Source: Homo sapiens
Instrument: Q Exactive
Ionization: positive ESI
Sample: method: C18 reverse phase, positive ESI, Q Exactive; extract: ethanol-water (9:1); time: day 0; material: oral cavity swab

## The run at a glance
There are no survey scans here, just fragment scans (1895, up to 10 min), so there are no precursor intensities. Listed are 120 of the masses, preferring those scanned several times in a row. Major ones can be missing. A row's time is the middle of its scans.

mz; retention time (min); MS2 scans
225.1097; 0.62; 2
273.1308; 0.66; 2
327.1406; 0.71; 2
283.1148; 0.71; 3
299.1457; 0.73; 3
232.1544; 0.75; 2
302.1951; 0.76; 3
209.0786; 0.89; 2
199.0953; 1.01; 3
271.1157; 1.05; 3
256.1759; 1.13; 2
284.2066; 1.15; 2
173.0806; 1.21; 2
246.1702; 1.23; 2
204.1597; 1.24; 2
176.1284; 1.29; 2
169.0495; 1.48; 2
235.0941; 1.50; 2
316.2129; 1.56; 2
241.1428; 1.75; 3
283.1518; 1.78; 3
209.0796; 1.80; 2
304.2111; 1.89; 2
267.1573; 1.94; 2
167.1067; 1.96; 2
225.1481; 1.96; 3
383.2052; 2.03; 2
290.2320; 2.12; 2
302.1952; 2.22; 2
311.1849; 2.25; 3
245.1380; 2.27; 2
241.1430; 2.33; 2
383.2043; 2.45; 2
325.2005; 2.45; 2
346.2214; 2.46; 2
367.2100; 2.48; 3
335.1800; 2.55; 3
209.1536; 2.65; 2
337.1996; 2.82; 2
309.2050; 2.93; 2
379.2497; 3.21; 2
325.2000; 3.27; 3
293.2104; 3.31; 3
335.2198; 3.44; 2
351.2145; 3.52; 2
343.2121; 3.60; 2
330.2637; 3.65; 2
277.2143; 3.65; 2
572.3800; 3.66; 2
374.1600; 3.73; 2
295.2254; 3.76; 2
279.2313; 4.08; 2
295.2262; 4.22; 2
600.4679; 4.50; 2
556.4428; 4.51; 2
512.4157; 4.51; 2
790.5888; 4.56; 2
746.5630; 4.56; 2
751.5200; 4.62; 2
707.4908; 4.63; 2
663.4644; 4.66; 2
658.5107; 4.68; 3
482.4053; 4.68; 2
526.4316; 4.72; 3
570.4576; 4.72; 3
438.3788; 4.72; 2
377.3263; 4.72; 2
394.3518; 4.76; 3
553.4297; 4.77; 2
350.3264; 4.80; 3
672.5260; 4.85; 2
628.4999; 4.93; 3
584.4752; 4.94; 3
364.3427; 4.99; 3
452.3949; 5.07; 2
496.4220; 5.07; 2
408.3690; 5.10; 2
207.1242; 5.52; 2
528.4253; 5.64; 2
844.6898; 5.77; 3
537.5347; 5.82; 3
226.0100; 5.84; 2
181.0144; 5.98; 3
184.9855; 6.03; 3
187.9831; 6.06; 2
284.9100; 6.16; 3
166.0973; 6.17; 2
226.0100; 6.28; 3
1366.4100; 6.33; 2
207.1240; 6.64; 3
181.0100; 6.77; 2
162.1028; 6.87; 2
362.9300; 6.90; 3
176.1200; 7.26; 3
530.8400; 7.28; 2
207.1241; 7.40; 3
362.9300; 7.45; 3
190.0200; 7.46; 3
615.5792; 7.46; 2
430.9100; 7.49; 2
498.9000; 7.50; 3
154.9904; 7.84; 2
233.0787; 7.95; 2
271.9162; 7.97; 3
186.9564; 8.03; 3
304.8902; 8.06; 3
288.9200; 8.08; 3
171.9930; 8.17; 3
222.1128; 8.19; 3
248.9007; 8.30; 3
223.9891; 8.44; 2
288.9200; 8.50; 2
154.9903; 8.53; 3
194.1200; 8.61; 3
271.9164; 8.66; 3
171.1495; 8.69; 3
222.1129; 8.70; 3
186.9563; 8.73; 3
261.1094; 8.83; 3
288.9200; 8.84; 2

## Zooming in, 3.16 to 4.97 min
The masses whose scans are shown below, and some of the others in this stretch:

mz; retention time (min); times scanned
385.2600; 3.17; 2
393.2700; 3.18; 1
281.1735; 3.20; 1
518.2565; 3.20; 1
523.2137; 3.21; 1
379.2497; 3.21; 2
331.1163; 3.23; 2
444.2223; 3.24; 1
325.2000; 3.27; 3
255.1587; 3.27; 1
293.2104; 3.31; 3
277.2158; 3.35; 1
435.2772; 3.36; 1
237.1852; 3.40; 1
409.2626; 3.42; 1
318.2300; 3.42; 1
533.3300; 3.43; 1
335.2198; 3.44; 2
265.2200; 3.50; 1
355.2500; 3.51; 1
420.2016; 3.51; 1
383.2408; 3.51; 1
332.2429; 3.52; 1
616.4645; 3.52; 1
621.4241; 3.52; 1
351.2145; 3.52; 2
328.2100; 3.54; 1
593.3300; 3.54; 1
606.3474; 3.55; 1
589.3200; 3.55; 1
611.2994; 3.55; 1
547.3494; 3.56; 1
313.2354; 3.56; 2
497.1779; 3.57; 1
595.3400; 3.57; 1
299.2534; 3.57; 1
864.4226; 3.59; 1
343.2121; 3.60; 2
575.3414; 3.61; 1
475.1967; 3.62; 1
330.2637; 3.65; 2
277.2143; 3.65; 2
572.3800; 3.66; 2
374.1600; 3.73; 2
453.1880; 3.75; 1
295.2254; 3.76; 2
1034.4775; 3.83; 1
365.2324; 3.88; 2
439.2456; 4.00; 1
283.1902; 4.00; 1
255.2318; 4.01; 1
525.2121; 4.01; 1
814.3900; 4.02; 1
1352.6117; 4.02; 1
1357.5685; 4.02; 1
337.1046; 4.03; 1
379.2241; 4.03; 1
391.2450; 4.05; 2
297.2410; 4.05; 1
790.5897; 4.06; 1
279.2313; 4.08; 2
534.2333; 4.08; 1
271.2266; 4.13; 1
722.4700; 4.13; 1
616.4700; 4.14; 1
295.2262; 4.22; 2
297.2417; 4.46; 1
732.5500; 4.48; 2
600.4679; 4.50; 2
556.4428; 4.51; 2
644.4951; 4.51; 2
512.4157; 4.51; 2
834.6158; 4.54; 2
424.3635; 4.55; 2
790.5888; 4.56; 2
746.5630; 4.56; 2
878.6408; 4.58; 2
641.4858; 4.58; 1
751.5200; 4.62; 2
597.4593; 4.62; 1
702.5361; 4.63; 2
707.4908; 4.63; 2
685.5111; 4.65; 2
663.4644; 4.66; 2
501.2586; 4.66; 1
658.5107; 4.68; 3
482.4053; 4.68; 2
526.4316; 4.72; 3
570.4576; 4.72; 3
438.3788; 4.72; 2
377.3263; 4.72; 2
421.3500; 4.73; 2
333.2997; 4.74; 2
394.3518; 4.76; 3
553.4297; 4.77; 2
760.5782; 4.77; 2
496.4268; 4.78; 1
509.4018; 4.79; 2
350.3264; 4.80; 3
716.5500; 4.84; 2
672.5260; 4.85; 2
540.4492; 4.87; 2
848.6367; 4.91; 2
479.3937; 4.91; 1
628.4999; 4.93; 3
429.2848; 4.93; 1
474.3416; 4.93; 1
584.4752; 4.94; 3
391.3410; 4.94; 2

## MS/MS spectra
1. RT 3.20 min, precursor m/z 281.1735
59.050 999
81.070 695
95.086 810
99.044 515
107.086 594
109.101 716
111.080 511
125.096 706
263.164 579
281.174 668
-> Best ion formula, uncertain: C16H25O4+. Estimated probability 0.76.
Annotated peaks:
59.050 C3H7O+
81.070 C6H9+
95.086 C7H11+
99.044 C5H7O2+
107.086 C8H11+
109.101 C8H13+
111.080 C7H11O+
125.096 C8H13O+
263.164 C16H23O3+
281.174 C16H25O4+ (precursor)

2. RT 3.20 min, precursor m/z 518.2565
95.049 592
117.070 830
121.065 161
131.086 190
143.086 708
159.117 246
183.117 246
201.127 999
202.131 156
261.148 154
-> Ion C24H40NO11+, likely [M+NH4]+ of C24H36O11; structure open. Estimated probability 0.96.
Annotated peaks:
95.049 C6H7O+
117.070 C9H9+
121.065 C8H9O+
131.086 C10H11+
143.086 C11H11+
159.117 C12H15+
183.117 C14H15+
201.127 C14H17O+
261.148 C16H21O3+

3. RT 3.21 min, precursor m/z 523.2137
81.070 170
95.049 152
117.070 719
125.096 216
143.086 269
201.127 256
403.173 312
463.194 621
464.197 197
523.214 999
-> Appears at about the same time as scan 2, and the two masses fit one molecule, C24H36O11, as [M+NH4]+ there and [M+Na]+ here. So this ion is probably C24H36NaO11+.
Annotated peaks:
81.070 C6H9+
95.049 C6H7O+
117.070 C9H9+
125.096 C8H13O+
143.086 C11H11+
201.127 C14H17O+
403.173 C20H28NaO7+
463.194 C22H32NaO9+
523.214 C24H36NaO11+ (precursor)

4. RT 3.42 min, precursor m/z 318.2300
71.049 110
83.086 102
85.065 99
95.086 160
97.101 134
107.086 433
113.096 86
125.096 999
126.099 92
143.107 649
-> Small ions: 107.086 C8H11+, 97.101 C7H13+, 95.086 C7H11+, 85.065 C5H9O+, 83.086 C6H11+, 71.049 C4H7O+.

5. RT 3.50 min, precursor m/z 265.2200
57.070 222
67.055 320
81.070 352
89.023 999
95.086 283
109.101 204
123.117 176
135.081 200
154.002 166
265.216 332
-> Small ions: 57.070 C4H9+.

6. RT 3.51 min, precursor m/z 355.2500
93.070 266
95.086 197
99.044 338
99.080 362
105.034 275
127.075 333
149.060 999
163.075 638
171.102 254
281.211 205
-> Best ion formula, uncertain: C20H35O5+. A better scan would help confirm this. Estimated probability 0.73.
Annotated peaks:
93.070 C7H9+
95.086 C7H11+
99.044 C5H7O2+
99.080 C6H11O+
105.034 C7H5O+
127.075 C7H11O2+
149.060 C9H9O2+
163.075 C10H11O2+
171.102 C9H15O3+
281.211 C17H29O3+

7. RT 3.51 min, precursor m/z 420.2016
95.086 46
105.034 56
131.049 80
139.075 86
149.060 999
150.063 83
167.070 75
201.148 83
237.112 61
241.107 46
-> Best ion formula, uncertain: C22H30NO7+. Estimated probability 0.84.
Annotated peaks:
95.086 C7H11+
105.034 C7H5O+
131.049 C9H7O+
139.075 C8H11O2+
149.060 C9H9O2+
167.070 C9H11O3+
201.148 C11H21O3+
237.112 C13H17O4+
241.107 C12H17O5+

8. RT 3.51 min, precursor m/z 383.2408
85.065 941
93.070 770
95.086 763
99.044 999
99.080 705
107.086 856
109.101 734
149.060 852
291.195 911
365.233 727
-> A weak lead: MG 18:4;O2, C21H34O6, [M+H]+. Estimated probability 0.53.
Annotated peaks:
85.065 C5H9O+
93.070 C7H9+
95.086 C7H11+
99.044 C5H7O2+
99.080 C6H11O+
107.086 C8H11+
109.101 C8H13+
149.060 C9H9O2+
291.195 C18H27O3+
365.233 C21H33O5+

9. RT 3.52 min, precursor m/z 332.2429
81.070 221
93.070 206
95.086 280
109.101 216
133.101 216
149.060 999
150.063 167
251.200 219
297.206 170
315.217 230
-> Best ion formula, uncertain: C17H34NO5+. Estimated probability 0.77.
Annotated peaks:
81.070 C6H9+
93.070 C7H9+
95.086 C7H11+
109.101 C8H13+
133.101 C10H13+
149.060 C9H9O2+
251.200 C16H27O2+
297.206 C17H29O4+
315.217 C17H31O5+

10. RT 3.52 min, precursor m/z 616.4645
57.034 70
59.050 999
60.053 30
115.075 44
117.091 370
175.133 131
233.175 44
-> Likely PPG (10), CC(O)COC(C)COC(C)COC(C)COC(C)COC(C)COC(C)COC(C)COC(C)COC(C)CO (C30H62O11, [M+NH4]+). Estimated probability 0.81.
Ranked candidates for C30H62O11 [M+NH4]+:
PPG (10), CC(O)COC(C)COC(C)COC(C)COC(C)COC(C)COC(C)COC(C)COC(C)COC(C)CO (0.81)
CC(O)COC(C)COC(C)COC(C)COC(C)COCC(C)OCC(C)OCC(C)OCC(C)OCC(C)O (0.06)
something else (0.13)
Annotated peaks:
57.034 C3H5O+
59.050 C3H7O+
115.075 C6H11O2+
117.091 C6H13O2+
175.133 C9H19O3+
233.175 C12H25O4+

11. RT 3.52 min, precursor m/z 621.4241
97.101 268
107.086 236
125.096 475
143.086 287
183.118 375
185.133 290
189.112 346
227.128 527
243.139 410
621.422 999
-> Formula candidates: C32H61O11+, score 0.14. Small ions: 143.086 C11H11+, 125.096 C8H13O+, 107.086 C8H11+, 97.101 C7H13+.

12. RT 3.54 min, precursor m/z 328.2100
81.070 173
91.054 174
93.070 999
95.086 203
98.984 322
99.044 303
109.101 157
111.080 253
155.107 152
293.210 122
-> Ion C17H30NO5+, likely [M+NH4]+ of C17H26O5; structure open. Estimated probability 0.87.
Annotated peaks:
81.070 C6H9+
91.054 C7H7+
93.070 C7H9+
95.086 C7H11+
99.044 C5H7O2+
109.101 C8H13+
111.080 C7H11O+
155.107 C9H15O2+

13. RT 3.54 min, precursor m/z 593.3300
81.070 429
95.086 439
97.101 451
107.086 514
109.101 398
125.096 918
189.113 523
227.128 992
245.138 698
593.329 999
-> Formula candidates: C30H50NaO10+, score 0.08. Small ions: 109.101 C8H13+, 107.086 C8H11+, 97.101 C7H13+, 95.086 C7H11+, 81.070 C6H9+.

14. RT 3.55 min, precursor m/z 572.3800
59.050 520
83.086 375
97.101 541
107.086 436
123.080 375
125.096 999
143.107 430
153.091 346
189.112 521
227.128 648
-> Ion C30H54NO9+, likely [M+NH4]+ of C30H50O9; structure open. A better scan would help confirm this. Estimated probability 0.76.
Annotated peaks:
59.050 C3H7O+
83.086 C6H11+
97.101 C7H13+
107.086 C8H11+
123.080 C8H11O+
125.096 C8H13O+
143.107 C8H15O2+
153.091 C9H13O2+
189.112 C9H17O4+
227.128 C12H19O4+

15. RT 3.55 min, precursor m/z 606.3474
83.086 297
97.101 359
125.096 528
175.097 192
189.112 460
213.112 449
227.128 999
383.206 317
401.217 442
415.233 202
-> Best ion formula, uncertain: C29H52NO12+.
Annotated peaks:
83.086 C6H11+
97.101 C7H13+
125.096 C8H13O+
175.097 C8H15O4+
189.112 C9H17O4+
213.112 C11H17O4+
227.128 C12H19O4+
383.206 C20H31O7+
401.217 C20H33O8+
415.233 C21H35O8+

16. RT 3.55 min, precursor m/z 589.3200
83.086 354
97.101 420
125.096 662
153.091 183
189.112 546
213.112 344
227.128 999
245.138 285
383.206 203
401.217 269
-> Best ion formula, uncertain: C29H49O12+.
Annotated peaks:
83.086 C6H11+
97.101 C7H13+
125.096 C8H13O+
153.091 C9H13O2+
189.112 C9H17O4+
213.112 C11H17O4+
227.128 C12H19O4+
245.138 C12H21O5+
383.206 C20H31O7+
401.217 C20H33O8+

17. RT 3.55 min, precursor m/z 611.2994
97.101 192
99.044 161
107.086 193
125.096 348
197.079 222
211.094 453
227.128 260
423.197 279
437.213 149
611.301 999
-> Best ion formula, uncertain: C38H43O7+. A better scan would help confirm this. Estimated probability 0.69.
Ranked candidates for C38H42O7 [M+H]+:
Blepharocalyxin C, Oc1ccc(C=CC(CC(O)CCc2ccc(O)cc2)C2C(O)CC(CCc3ccc(O)cc3)OC2c2ccc(O)cc2)cc1 (0.08)
Oc1ccc(C=CC(C(O)CCCc2ccc(O)cc2)C2C(O)CC(CCc3ccc(O)cc3)OC2c2ccc(O)cc2)cc1 (0.03)
something else (0.89)
Annotated peaks:
97.101 C7H13+
99.044 C5H7O2+
107.086 C8H11+
125.096 C8H13O+
227.128 C12H19O4+
423.197 C29H27O3+
437.213 C30H29O3+
611.301 C38H43O7+ (precursor)

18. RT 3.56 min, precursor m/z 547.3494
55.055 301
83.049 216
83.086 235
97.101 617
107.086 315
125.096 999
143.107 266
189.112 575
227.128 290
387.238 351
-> Best ion formula, uncertain: C28H51O10+. This ion alone may not settle the call. Estimated probability 0.66.
Annotated peaks:
55.055 C4H7+
83.049 C5H7O+
83.086 C6H11+
97.101 C7H13+
107.086 C8H11+
125.096 C8H13O+
143.107 C8H15O2+
189.112 C9H17O4+
227.128 C12H19O4+
387.238 C20H35O7+

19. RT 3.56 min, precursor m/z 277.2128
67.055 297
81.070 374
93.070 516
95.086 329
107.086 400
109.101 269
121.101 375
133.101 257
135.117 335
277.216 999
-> Formula candidates: C13H29N2O4+, score 0.19. Small ions: 109.101 C8H13+, 95.086 C7H11+, 81.070 C6H9+, 67.055 C5H7+.

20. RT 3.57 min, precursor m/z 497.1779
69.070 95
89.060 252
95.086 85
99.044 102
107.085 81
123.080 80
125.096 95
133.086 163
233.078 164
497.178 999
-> Ion C25H30NaO9+, likely [M+Na]+ of C25H30O9; structure open. A better scan would help confirm this. Estimated probability 0.83.
Annotated peaks:
69.070 C5H9+
89.060 C4H9O2+
95.086 C7H11+
99.044 C5H7O2+
107.085 C8H11+
123.080 C8H11O+
125.096 C8H13O+
133.086 C6H13O3+
233.078 C11H14NaO4+
497.178 C25H30NaO9+ (precursor)

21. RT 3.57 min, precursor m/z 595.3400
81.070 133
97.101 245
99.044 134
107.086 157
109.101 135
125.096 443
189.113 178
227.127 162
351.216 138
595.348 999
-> Formula candidates: C32H52O8P+, score 0.29. Small ions: 109.101 C8H13+, 107.086 C8H11+, 99.044 C5H7O2+, 97.101 C7H13+, 81.070 C6H9+.

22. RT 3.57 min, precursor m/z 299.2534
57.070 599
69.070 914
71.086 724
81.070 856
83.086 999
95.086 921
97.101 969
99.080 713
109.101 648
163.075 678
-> Small ions: 109.101 C8H13+, 97.101 C7H13+, 95.086 C7H11+, 83.086 C6H11+, 81.070 C6H9+, 71.086 C5H11+, 69.070 C5H9+, 57.070 C4H9+.

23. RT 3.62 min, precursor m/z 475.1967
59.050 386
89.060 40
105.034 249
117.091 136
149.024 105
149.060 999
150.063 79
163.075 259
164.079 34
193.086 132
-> Appears at about the same time as scan 20, and together they fit one molecule, C25H30O9, as [M+Na]+ there and [M+H]+ here. Tentatively O=C(OCCOCCOCCOCCOCCOC(=O)c1ccccc1)C(=O)c1ccccc1 or a related isomer (C25H30O9, [M+H]+). Estimated probability 0.50.
Ranked candidates for C25H30O9 [M+H]+:
O=C(OCCOCCOCCOCCOCCOC(=O)c1ccccc1)C(=O)c1ccccc1 (0.16)
something else (0.84)
Annotated peaks:
59.050 C3H7O+
105.034 C7H5O+
117.091 C6H13O2+
149.024 C8H5O3+
149.060 C9H9O2+
163.075 C10H11O2+
193.086 C11H13O3+

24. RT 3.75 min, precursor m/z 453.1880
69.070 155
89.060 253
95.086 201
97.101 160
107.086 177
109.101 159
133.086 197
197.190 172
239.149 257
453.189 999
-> Ion C24H30NaO7+, likely [M+Na]+ of C24H30O7; structure open. This ion alone may not settle the call. Estimated probability 0.90.
Annotated peaks:
69.070 C5H9+
95.086 C7H11+
97.101 C7H13+
107.086 C8H11+
109.101 C8H13+
197.190 C13H25O+
239.149 C10H23O6+
453.189 C24H30NaO7+ (precursor)

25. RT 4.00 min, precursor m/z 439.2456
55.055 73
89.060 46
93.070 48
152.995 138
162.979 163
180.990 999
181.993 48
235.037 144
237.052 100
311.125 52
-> Ion C20H40O8P+, likely [M+H]+ of C20H39O8P; structure open. Estimated probability 0.77.
Ranked candidates for C20H39O8P [M+H]+:
CCCCOC(=O)C(CC(=O)OCCCCO)P(=O)(OCCCC)OCCCC (in silico) (0.12)
CCCCOC(=O)C(CC(=O)OCC(O)CC)P(=O)(OCCCC)OCCCC (in silico) (0.03)
something else (0.85)
Annotated peaks:
55.055 C4H7+
89.060 C4H9O2+
93.070 C7H9+
152.995 C3H6O5P+
162.979 C4H4O5P+
180.990 C4H6O6P+
235.037 C8H12O6P+
237.052 C8H14O6P+
311.125 C12H24O7P+

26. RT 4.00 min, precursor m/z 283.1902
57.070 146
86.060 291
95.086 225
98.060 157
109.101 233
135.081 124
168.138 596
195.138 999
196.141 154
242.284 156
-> Ion C16H27O4+, likely [M+H]+ of C16H26O4; structure open. Estimated probability 0.89.
Annotated peaks:
57.070 C4H9+
95.086 C7H11+
109.101 C8H13+
135.081 C9H11O+
195.138 C12H19O2+

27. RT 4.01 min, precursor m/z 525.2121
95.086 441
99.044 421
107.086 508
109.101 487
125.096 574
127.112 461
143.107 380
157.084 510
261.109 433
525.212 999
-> Ion C27H34NaO9+, likely [M+Na]+ of C27H34O9; structure open. A better scan would help confirm this. Estimated probability 0.73.
Annotated peaks:
95.086 C7H11+
99.044 C5H7O2+
107.086 C8H11+
109.101 C8H13+
125.096 C8H13O+
127.112 C8H15O+
143.107 C8H15O2+
157.084 C6H14NaO3+
261.109 C13H18NaO4+
525.212 C27H34NaO9+ (precursor)

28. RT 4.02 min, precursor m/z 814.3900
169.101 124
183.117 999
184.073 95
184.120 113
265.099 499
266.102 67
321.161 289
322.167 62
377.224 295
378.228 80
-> Small ions: 169.101 C13H13+.

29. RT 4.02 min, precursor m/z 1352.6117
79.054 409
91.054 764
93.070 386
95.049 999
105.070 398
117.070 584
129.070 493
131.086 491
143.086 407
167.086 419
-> Small ions: 143.086 C11H11+, 131.086 C10H11+, 129.070 C10H9+, 117.070 C9H9+, 105.070 C8H9+, 93.070 C7H9+, 91.054 C7H7+, 79.054 C6H7+. Often a marker: 91.054 (benzyl or tropylium); isomers are possible.

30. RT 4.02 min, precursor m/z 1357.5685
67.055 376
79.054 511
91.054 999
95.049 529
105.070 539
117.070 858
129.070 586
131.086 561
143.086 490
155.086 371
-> Small ions: 155.086 C12H11+, 143.086 C11H11+, 131.086 C10H11+, 129.070 C10H9+, 117.070 C9H9+, 105.070 C8H9+, 91.054 C7H7+, 79.054 C6H7+, 67.055 C5H7+. Often a marker: 91.054 (benzyl or tropylium); isomers are possible.

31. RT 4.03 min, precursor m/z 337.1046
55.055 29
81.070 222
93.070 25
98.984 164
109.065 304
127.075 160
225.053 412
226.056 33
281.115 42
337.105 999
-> Best ion formula, uncertain: C18H18NaO5+. Estimated probability 0.51.
Annotated peaks:
55.055 C4H7+
81.070 C6H9+
93.070 C7H9+
109.065 C7H9O+
127.075 C7H11O2+
225.053 C12H10NaO3+
281.115 C16H18NaO3+
337.105 C18H18NaO5+ (precursor)

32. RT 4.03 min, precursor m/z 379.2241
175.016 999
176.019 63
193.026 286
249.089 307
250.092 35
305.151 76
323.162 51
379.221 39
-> Formula candidates: C18H36O6P+, score 0.70; C23H32NaO3+, score 0.08. Top candidate: [M+H]+ of C18H35O6P. If C18H36O6P+: assigned ions: 323.162 C14H28O6P+, 305.151 C14H26O5P+, 249.089 C10H18O5P+, 193.026 C6H10O5P+, 175.016 C6H8O4P+.

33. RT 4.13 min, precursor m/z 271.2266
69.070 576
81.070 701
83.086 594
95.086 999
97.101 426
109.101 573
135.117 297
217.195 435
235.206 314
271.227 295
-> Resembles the [M+H-H2O]+ spectrum of 8-hydroxy-8-(3-octyloxiran-2-yl)octanoic acid (CCCCCCCCC1OC1C(O)CCCCCCC(=O)O, m/z 297.2424); the precursor differs by -C2H2. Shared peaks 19, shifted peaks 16. That gives C16H31O3+. Treat the relationship as a lead only.
Annotated peaks:
69.070 C5H9+
81.070 C6H9+
83.086 C6H11+
95.086 C7H11+
97.101 C7H13+
109.101 C8H13+
135.117 C10H15+
217.195 C16H25+
235.206 C16H27O+
271.227 C16H31O3+ (precursor)

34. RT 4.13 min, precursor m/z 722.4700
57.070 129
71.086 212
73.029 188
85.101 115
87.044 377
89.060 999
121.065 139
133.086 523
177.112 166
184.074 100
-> Formula candidates: C36H68NO13+, score 0.33. Small ions: 89.060 C4H9O2+, 87.044 C4H7O2+, 85.101 C6H13+, 73.029 C3H5O2+, 71.086 C5H11+, 57.070 C4H9+. Often a marker: 89.060 (polyethylene glycol unit); isomers are possible.

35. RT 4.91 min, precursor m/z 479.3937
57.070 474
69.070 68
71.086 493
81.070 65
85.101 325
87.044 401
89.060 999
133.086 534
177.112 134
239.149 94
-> Tentatively 3,6,9,12,15,18-Hexaoxadotriacontan-1-ol, CCCCCCCCCCCCCCOCCOCCOCCOCCOCCOCCO or a related isomer (C26H54O7, [M+H]+). Estimated probability 0.64.
Annotated peaks:
57.070 C4H9+
69.070 C5H9+
71.086 C5H11+
81.070 C6H9+
85.101 C6H13+
87.044 C4H7O2+
239.149 C10H23O6+

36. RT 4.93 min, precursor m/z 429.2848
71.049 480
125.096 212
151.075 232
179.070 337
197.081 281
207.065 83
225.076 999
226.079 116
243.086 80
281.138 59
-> Ion C23H41O7+, likely [M+H]+ of C23H40O7; structure open. Estimated probability 0.89.
Annotated peaks:
71.049 C4H7O+
125.096 C8H13O+
151.075 C9H11O2+
179.070 C10H11O3+
197.081 C10H13O4+
207.065 C11H11O4+
225.076 C11H13O5+
243.086 C11H15O6+

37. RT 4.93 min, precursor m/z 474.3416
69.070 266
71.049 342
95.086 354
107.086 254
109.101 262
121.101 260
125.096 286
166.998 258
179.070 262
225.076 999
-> Best ion formula, uncertain: C23H49NNaO7+. This ion alone may not settle the call. Estimated probability 0.53.
Annotated peaks:
69.070 C5H9+
71.049 C4H7O+
95.086 C7H11+
107.086 C8H11+
109.101 C8H13+
121.101 C9H13+
125.096 C8H13O+
179.070 C10H11O3+

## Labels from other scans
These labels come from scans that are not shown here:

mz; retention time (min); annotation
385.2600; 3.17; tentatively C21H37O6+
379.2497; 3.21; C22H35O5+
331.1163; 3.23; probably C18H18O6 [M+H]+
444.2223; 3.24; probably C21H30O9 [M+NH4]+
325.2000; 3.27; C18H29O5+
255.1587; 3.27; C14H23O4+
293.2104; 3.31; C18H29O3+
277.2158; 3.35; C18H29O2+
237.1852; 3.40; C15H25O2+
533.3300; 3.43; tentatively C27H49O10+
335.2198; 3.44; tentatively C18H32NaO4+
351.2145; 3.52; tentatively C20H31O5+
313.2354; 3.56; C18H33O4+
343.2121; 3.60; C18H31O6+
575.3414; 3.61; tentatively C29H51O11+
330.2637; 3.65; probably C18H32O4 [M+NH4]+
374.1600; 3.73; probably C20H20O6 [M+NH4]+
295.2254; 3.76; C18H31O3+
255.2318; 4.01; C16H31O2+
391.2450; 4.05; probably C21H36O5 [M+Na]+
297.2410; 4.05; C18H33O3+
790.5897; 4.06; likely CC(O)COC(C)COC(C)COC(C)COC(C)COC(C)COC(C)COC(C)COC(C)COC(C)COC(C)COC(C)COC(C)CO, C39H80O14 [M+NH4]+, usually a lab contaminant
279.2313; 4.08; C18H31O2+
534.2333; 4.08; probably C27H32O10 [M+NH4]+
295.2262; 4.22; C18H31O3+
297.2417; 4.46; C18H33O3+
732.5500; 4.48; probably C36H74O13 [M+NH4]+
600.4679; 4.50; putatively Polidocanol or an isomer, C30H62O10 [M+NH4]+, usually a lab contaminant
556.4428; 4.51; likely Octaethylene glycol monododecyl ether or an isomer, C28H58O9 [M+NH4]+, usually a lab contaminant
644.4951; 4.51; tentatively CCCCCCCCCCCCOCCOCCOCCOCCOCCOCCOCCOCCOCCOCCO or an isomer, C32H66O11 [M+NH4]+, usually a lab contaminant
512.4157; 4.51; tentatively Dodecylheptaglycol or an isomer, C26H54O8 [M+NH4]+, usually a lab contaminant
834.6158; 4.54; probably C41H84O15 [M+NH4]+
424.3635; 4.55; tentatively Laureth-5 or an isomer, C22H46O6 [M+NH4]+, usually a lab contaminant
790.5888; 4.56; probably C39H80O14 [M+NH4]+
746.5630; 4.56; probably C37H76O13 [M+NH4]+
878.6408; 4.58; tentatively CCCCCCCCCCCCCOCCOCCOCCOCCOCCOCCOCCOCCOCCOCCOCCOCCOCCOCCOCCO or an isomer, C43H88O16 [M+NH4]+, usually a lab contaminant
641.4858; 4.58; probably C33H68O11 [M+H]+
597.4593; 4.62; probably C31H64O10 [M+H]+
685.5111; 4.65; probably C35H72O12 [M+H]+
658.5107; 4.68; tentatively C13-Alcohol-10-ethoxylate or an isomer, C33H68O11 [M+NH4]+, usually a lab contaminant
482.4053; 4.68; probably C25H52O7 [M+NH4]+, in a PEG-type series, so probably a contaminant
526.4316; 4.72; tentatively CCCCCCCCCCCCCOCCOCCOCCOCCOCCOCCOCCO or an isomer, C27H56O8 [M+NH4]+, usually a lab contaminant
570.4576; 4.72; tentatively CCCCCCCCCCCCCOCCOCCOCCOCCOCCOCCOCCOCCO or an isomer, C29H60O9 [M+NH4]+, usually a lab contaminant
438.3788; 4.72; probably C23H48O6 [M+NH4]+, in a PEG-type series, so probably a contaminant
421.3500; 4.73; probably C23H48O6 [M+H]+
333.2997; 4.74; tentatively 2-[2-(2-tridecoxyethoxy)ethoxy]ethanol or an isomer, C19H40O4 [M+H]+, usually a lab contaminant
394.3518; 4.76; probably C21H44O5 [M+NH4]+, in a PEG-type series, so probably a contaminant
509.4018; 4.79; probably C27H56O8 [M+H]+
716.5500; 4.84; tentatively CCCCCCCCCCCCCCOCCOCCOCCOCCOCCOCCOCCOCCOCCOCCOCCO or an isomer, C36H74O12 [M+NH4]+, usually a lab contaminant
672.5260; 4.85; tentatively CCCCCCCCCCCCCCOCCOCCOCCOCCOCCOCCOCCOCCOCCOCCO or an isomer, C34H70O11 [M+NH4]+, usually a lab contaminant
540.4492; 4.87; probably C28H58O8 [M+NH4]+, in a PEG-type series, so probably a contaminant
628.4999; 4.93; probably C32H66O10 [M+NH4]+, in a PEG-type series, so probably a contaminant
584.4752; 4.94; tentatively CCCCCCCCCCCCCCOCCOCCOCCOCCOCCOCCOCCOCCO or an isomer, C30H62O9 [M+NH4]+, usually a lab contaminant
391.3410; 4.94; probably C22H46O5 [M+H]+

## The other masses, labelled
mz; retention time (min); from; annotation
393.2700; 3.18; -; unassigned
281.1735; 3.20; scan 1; tentatively C16H25O4+
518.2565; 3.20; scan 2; probably C24H36O11 [M+NH4]+
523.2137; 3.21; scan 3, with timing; probably [M+Na]+ of the molecule that gives 518.2565 (C24H36O11)
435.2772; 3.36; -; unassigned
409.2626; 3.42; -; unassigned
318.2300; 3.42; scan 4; unassigned
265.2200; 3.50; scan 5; unassigned
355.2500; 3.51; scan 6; tentatively C20H35O5+
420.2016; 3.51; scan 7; tentatively C22H30NO7+
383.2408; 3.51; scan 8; tentatively MG 18:4;O2, C21H34O6 [M+H]+
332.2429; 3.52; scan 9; tentatively C17H34NO5+
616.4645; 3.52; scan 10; likely PPG (10), C30H62O11 [M+NH4]+, usually a lab contaminant
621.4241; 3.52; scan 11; unassigned
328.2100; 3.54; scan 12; probably C17H26O5 [M+NH4]+
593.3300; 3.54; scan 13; unassigned
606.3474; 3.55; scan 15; tentatively C29H52NO12+
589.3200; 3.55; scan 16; tentatively C29H49O12+
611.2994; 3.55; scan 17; tentatively C38H43O7+
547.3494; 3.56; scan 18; tentatively C28H51O10+
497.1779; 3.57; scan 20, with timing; probably [M+Na]+ of the molecule that gives 475.1967 (C25H30O9), usually a lab contaminant
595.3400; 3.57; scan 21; unassigned
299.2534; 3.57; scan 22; unassigned
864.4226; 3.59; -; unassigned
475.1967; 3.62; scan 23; tentatively O=C(OCCOCCOCCOCCOCCOC(=O)c1ccccc1)C(=O)c1ccccc1 or an isomer, C25H30O9 [M+H]+, usually a lab contaminant
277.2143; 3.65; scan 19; unassigned
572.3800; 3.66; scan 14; probably C30H50O9 [M+NH4]+
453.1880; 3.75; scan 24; probably C24H30O7 [M+Na]+
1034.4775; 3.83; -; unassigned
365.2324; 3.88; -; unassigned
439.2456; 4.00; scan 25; probably C20H39O8P [M+H]+
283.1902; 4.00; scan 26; probably C16H26O4 [M+H]+
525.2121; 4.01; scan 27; probably C27H34O9 [M+Na]+
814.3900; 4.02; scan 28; unassigned
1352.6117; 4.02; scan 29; unassigned
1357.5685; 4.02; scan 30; unassigned
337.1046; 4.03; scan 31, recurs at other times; tentatively C18H18NaO5+ (perhaps background, or a peak's tail)
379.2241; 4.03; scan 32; unassigned
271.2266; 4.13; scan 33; C16H31O3+
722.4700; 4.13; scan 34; unassigned
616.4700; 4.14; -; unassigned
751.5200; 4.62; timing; probably [M+Na]+ of the molecule that gives 746.5630 (C37H76O13)
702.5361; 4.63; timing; probably [M+NH4]+ of the molecule that gives 685.5111 (C35H72O12)
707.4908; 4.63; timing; probably [M+Na]+ of the molecule that gives 685.5111 (C35H72O12)
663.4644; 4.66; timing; probably [M+Na]+ of the molecule that gives 658.5107 (tentatively C13-Alcohol-10-ethoxylate or an isomer), usually a lab contaminant
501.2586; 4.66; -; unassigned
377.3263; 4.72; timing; probably [M+H]+ of the molecule that gives 394.3518 (C21H44O5), in a PEG-type series, so probably a contaminant
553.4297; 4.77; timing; probably [M+H]+ of the molecule that gives 570.4576 (tentatively CCCCCCCCCCCCCOCCOCCOCCOCCOCCOCCOCCOCCO or an isomer), usually a lab contaminant
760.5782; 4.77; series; probably a PEG-type polymer or detergent, in a series 44.026 Da apart in neutral mass
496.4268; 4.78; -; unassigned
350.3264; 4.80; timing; probably [M+NH4]+ of the molecule that gives 333.2997 (tentatively 2-[2-(2-tridecoxyethoxy)ethoxy]ethanol or an isomer), usually a lab contaminant
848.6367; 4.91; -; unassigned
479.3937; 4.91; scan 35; tentatively 3,6,9,12,15,18-Hexaoxadotriacontan-1-ol or an isomer, C26H54O7 [M+H]+, usually a lab contaminant
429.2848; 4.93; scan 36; probably C23H40O7 [M+H]+
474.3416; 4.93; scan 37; tentatively C23H49NNaO7+

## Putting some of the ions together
- At 3.20 min, 2 masses probably come from one molecule, C24H36O11: 518.2565 [M+NH4]+ and 523.2137 [M+Na]+.
- At 3.62 min, 2 masses probably come from one molecule, tentatively O=C(OCCOCCOCCOCCOCCOC(=O)c1ccccc1)C(=O)c1ccccc1 or an isomer (C25H30O9), usually a lab contaminant: 475.1967 [M+H]+ and 497.1779 [M+Na]+.
- At 4.56 min, 2 masses probably come from one molecule, C37H76O13: 746.5630 [M+NH4]+ and 751.5200 [M+Na]+.
- At 4.65 min, 3 masses probably come from one molecule, C35H72O12: 685.5111 [M+H]+, 707.4908 [M+Na]+ and 702.5361 [M+NH4]+.
- At 4.68 min, 2 masses probably come from one molecule, tentatively C13-Alcohol-10-ethoxylate or an isomer (C33H68O11), usually a lab contaminant: 658.5107 [M+NH4]+ and 663.4644 [M+Na]+.
- At 4.72 min, 2 masses probably come from one molecule, tentatively CCCCCCCCCCCCCOCCOCCOCCOCCOCCOCCOCCOCCO or an isomer (C29H60O9), usually a lab contaminant: 570.4576 [M+NH4]+ and 553.4297 [M+H]+.
- At 4.74 min, 2 masses probably come from one molecule, tentatively 2-[2-(2-tridecoxyethoxy)ethoxy]ethanol or an isomer (C19H40O4), usually a lab contaminant: 333.2997 [M+H]+ and 350.3264 [M+NH4]+.
- At 4.76 min, 2 masses probably come from one molecule, C21H44O5, in a PEG-type series, so probably a contaminant: 394.3518 [M+NH4]+ and 377.3263 [M+H]+.